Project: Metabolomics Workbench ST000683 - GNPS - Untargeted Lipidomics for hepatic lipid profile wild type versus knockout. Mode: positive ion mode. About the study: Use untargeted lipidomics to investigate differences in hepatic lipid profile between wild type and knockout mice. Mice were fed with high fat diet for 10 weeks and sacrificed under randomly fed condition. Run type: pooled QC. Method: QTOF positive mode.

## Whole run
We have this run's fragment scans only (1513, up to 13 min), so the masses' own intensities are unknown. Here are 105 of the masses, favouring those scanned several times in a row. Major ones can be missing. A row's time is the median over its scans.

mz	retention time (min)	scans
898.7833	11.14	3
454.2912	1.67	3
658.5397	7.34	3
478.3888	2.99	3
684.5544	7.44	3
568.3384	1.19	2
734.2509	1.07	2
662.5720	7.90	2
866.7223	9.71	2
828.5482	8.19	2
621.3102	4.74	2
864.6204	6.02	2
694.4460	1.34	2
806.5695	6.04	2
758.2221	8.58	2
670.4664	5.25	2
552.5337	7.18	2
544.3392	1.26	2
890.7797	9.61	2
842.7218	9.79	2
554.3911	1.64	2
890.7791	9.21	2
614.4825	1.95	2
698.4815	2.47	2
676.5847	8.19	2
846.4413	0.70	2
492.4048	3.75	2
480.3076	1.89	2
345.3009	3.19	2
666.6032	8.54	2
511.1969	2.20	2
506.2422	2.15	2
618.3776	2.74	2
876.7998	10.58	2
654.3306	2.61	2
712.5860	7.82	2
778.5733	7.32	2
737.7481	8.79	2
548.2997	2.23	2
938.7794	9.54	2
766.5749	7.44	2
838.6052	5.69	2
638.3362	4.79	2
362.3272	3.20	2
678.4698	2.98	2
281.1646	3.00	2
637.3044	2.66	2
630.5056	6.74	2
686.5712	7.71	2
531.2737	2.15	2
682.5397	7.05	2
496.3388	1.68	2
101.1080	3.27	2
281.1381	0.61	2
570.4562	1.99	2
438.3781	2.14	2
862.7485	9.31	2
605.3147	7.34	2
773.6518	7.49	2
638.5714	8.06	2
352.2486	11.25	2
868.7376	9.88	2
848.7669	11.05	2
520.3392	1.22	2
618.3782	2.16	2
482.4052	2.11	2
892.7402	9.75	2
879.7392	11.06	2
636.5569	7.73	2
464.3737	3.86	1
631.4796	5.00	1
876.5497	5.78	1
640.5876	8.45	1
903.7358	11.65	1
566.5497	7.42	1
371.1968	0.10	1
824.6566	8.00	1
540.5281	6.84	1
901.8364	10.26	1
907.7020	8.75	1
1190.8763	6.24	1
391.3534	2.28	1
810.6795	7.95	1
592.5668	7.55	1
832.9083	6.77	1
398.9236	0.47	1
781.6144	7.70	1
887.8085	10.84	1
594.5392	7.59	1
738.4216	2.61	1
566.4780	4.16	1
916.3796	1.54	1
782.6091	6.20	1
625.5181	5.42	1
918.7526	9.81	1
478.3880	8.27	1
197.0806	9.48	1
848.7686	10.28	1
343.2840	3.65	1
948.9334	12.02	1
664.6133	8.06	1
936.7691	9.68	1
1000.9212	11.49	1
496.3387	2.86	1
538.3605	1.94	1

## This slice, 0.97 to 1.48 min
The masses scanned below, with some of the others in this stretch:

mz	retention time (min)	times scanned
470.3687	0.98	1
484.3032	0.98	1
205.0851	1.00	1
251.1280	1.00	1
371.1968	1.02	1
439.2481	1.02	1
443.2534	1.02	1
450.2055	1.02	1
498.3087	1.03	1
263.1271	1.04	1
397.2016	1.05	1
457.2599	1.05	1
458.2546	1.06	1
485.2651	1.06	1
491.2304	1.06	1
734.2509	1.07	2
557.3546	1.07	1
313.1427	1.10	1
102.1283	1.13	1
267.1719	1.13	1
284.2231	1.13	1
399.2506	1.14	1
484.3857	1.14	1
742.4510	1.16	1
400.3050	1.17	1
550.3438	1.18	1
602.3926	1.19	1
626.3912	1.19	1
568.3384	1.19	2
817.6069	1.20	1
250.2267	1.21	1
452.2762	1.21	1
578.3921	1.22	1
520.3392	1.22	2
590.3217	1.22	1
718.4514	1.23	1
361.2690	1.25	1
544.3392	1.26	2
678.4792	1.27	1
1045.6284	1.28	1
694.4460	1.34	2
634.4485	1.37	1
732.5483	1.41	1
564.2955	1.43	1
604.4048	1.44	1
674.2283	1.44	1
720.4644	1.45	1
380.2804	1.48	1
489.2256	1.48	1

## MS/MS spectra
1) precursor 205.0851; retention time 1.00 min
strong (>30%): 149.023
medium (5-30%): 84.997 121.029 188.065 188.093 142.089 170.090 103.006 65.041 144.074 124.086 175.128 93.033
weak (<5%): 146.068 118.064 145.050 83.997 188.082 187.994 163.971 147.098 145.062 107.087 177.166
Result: [M+H-H2O]+ of C12H14O4; best candidate, uncertain: Monobutyl phthalate, CCCCOC(=O)c1ccccc1C(=O)O. A better scan would help confirm this.
Assigned peaks: 149.023 C8H5O3+; 121.029 C7H5O2+; 93.033 C6H5O+
Chance of each structure for C12H14O4 [M+H-H2O]+: Monobutyl phthalate, CCCCOC(=O)c1ccccc1C(=O)O 0.61; Diethyl phthalate, CCOC(=O)c1ccccc1C(=O)OCC 0.03; something else 0.36

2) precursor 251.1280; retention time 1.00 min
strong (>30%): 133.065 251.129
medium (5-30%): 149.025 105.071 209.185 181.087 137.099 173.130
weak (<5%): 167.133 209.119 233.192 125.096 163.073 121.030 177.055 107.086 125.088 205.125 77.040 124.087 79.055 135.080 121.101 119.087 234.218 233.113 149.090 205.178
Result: Ion formula probably C14H19O4+. This spectrum alone may not be enough to confirm it.
Assigned peaks: 251.129 precursor; 209.119 C12H17O3+; 181.087 C10H13O3+; 133.065 C9H9O+; 125.096 C8H13O+; 105.071 C8H9+

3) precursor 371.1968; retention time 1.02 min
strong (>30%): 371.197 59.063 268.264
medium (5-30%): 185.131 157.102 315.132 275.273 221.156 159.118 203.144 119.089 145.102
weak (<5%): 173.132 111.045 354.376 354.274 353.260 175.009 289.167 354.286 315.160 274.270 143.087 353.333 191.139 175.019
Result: Fragments with one fitting formula: 159.118 C12H15+, 157.102 C12H13+, 145.102 C11H13+. Formula: undetermined. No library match.

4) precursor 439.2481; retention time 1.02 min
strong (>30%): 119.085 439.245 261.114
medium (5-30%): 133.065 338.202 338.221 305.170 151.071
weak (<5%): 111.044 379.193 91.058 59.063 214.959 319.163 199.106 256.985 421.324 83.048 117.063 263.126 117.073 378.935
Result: Ion formula probably C27H35O5+.
Assigned peaks: 439.245 precursor; 379.193 C24H27O4+; 261.114 C15H17O4+; 133.065 C9H9O+; 119.085 C9H11+; 111.044 C6H7O2+

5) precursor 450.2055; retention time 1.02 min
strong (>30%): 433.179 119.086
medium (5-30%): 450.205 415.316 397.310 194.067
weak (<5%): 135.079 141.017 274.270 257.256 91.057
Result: Precursor loses NH3 to 433.179. Ranked ion formulas (unconfirmed): C22H32N3O5S+, score 0.53. Assuming C22H32N3O5S+: assigned product ions: 433.179 C22H29N2O5S+, 119.086 C9H11+. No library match.

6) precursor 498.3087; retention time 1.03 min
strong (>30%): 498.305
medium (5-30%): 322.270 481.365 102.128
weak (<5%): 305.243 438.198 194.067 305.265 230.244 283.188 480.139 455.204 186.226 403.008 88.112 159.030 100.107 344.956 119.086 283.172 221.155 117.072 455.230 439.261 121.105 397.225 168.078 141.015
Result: Fragments with one fitting formula: 119.086 C9H11+, 102.128 C6H16N+, 88.112 C5H14N+. Formula: undetermined. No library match.

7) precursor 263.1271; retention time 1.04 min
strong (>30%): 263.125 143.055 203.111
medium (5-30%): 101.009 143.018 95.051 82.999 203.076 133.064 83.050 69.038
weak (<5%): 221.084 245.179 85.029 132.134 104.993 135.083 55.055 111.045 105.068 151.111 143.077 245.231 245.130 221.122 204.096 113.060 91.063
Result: Fragments with one fitting formula: 85.029 C4H5O2+, 55.055 C4H7+. Formula: undetermined. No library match.

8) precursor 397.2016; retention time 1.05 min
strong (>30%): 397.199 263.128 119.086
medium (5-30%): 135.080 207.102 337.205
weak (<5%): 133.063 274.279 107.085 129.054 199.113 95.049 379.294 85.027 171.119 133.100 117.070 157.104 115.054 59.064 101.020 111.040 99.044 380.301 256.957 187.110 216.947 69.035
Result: Composition C24H29O5+; not identified further.
Assigned peaks: 397.199 precursor; 263.128 C15H19O4+; 207.102 C12H15O3+; 199.113 C14H15O+; 135.080 C9H11O+; 129.054 C6H9O3+; 119.086 C9H11+; 107.085 C8H11+; 95.049 C6H7O+; 85.027 C4H5O2+
Chance of each structure for C24H30O6 [M+H-H2O]+: Dimethyldibenzylidene sorbitol, Cc1ccc(C2OC3COC(c4ccc(C)c(C)c4)OC3C(C(O)CO)O2)cc1C 0.21; Cc1ccc(C)c(C2OC3COC(c4cc(C)ccc4C)OC3C(C(O)CO)O2)c1 0.04; something else 0.75

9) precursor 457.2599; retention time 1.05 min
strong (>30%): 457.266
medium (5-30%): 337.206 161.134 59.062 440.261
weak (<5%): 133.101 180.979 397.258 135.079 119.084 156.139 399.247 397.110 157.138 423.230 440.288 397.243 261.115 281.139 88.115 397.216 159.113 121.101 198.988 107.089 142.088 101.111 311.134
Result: Fragments with one fitting formula: 161.134 C12H17+, 133.101 C10H13+, 121.101 C9H13+, 59.062 C2H7N2+. Ranked ion formulas (unconfirmed): C28H33N4O2+, score 0.11. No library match.

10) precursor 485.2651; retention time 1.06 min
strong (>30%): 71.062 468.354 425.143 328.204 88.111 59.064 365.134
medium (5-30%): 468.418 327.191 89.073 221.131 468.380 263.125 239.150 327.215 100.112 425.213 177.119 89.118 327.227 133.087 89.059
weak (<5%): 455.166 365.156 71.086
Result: Fragments with one fitting formula: 100.112 C6H14N+, 89.059 C4H9O2+, 88.111 C5H14N+. Formula: undetermined. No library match.

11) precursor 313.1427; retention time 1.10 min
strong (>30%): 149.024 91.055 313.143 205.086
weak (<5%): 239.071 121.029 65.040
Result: [M+H]+ of C19H20O4; a weak lead is Benzyl butyl phthalate, CCCCOC(=O)c1ccccc1C(=O)OCc1ccccc1 or something close to it. Class: Benzene and substituted derivatives.
Assigned peaks: 313.143 precursor; 239.071 C15H11O3+; 205.086 C12H13O3+; 149.024 C8H5O3+; 91.055 C7H7+

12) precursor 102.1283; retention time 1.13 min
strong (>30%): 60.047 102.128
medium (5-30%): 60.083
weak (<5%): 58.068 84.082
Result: Ion formula probably C6H16N+.

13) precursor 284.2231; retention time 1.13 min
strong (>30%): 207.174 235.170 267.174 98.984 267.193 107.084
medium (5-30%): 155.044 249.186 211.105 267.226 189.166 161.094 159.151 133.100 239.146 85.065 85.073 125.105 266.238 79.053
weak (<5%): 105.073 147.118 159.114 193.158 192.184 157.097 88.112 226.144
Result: Ion formula probably C16H30NO3+. A better scan would help confirm this.

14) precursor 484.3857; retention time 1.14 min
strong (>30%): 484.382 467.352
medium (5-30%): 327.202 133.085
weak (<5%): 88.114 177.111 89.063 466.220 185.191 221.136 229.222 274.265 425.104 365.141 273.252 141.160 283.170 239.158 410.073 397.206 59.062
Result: Ranked ion formulas (unconfirmed): C23H55N3O5P+, score 0.09. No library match.

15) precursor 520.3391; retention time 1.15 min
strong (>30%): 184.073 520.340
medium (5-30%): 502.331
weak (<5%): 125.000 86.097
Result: Likely formula C26H50NO7P ([M+H]+, ion C26H51NO7P+). Class: Glycerophospholipids.
Assigned peaks: 520.340 precursor; 502.331 C26H49NO6P+; 184.073 C5H15NO4P+; 125.000 C2H6O4P+

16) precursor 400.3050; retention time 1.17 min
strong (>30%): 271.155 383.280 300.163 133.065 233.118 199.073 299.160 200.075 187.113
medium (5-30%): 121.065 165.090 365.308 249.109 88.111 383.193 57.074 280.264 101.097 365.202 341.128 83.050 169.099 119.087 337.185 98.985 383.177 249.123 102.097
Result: [M+NH4]+ of C22H38O5; best candidate, uncertain: Triton X-45(n=4), CC(C)(C)CC(C)(C)c1ccc(OCCOCCOCCOCCO)cc1.
Assigned peaks: 383.280 C22H39O5+; 280.264 C18H34NO+; 271.155 C14H23O5+; 187.113 C13H15O+; 165.090 C10H13O2+; 133.065 C9H9O+; 121.065 C8H9O+; 101.097 C6H13O+; 83.050 C5H7O+
Chance of each structure for C22H38O5 [M+NH4]+: Triton X-45(n=4), CC(C)(C)CC(C)(C)c1ccc(OCCOCCOCCOCCO)cc1 0.57; something else 0.43

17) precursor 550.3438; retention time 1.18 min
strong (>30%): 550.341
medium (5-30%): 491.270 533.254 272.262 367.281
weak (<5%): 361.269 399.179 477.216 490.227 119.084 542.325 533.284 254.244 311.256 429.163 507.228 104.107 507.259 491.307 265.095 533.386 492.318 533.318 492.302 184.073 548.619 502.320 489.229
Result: Precursor loses C3H9N to 491.270. Fragments with one fitting formula: 104.107 C5H14NO+. Formula: undetermined. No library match.

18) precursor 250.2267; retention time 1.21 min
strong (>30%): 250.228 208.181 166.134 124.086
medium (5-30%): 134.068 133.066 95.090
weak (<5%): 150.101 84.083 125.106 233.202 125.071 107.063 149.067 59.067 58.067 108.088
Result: Ion formula probably C15H28N3+. A better scan would help confirm this.
Assigned peaks: 250.228 precursor; 233.202 C15H25N2+; 208.181 C12H22N3+; 166.134 C9H16N3+; 150.101 C8H12N3+; 124.086 C6H10N3+

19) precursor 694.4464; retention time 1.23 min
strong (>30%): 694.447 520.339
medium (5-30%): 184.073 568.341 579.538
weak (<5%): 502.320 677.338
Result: Ranked ion formulas (unconfirmed): C45H60NO5+, score 0.12. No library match.

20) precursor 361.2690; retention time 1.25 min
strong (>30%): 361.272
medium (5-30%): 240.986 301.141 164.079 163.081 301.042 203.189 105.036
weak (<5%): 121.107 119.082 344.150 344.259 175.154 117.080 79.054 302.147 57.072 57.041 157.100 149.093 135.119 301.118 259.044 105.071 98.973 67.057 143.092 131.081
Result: Fragments with one fitting formula: 105.071 C8H9+, 79.054 C6H7+. Formula: undetermined. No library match.

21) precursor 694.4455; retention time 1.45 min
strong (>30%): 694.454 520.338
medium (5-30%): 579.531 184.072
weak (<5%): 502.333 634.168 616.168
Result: Ranked ion formulas (unconfirmed): C45H60NO5+, score 0.09. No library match.

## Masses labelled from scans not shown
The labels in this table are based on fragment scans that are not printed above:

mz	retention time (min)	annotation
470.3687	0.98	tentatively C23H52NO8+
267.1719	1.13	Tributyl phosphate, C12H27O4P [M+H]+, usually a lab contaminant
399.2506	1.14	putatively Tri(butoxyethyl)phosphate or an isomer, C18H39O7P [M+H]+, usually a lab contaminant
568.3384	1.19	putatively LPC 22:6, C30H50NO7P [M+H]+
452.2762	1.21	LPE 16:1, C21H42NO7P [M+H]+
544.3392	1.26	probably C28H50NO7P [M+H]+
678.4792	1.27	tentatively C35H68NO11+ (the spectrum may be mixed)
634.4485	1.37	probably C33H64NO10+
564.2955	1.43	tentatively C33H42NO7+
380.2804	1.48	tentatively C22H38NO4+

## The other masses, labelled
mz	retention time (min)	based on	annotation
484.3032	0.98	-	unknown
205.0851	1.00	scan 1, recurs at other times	tentatively Monobutyl phthalate, C12H14O4 [M+H-H2O]+, usually a lab contaminant (perhaps background, or a peak's tail)
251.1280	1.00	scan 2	tentatively C14H19O4+
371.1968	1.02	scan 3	unknown
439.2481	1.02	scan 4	tentatively C27H35O5+
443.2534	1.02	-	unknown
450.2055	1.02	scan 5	unknown
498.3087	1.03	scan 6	unknown
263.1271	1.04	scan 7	unknown
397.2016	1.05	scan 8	C24H29O5+
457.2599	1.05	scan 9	unknown
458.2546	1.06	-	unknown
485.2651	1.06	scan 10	unknown
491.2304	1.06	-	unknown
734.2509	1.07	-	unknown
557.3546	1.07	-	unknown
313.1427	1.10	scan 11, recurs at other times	tentatively Benzyl butyl phthalate or an isomer, C19H20O4 [M+H]+, usually a lab contaminant (perhaps background, or a peak's tail)
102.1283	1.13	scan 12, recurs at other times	tentatively C6H16N+ (perhaps background, or a peak's tail)
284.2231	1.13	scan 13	tentatively C16H30NO3+
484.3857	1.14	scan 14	unknown
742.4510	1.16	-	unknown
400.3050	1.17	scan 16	tentatively Triton X-45(n=4), C22H38O5 [M+NH4]+, usually a lab contaminant
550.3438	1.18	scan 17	unknown
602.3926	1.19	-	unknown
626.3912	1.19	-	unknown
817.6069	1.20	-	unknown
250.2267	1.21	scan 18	tentatively C15H28N3+
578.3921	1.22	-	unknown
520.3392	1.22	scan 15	probably C26H50NO7P [M+H]+
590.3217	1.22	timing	probably [M+Na]+ of the molecule that gives 568.3384 (putatively LPC 22:6)
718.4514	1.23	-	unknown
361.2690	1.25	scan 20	unknown
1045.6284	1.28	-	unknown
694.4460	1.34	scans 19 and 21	unknown
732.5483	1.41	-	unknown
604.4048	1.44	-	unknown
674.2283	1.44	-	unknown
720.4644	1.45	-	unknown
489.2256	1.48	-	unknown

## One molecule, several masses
- At 1.19 min, 2 masses probably come from one molecule, putatively LPC 22:6 (C30H50NO7P): 568.3384 [M+H]+ and 590.3217 [M+Na]+.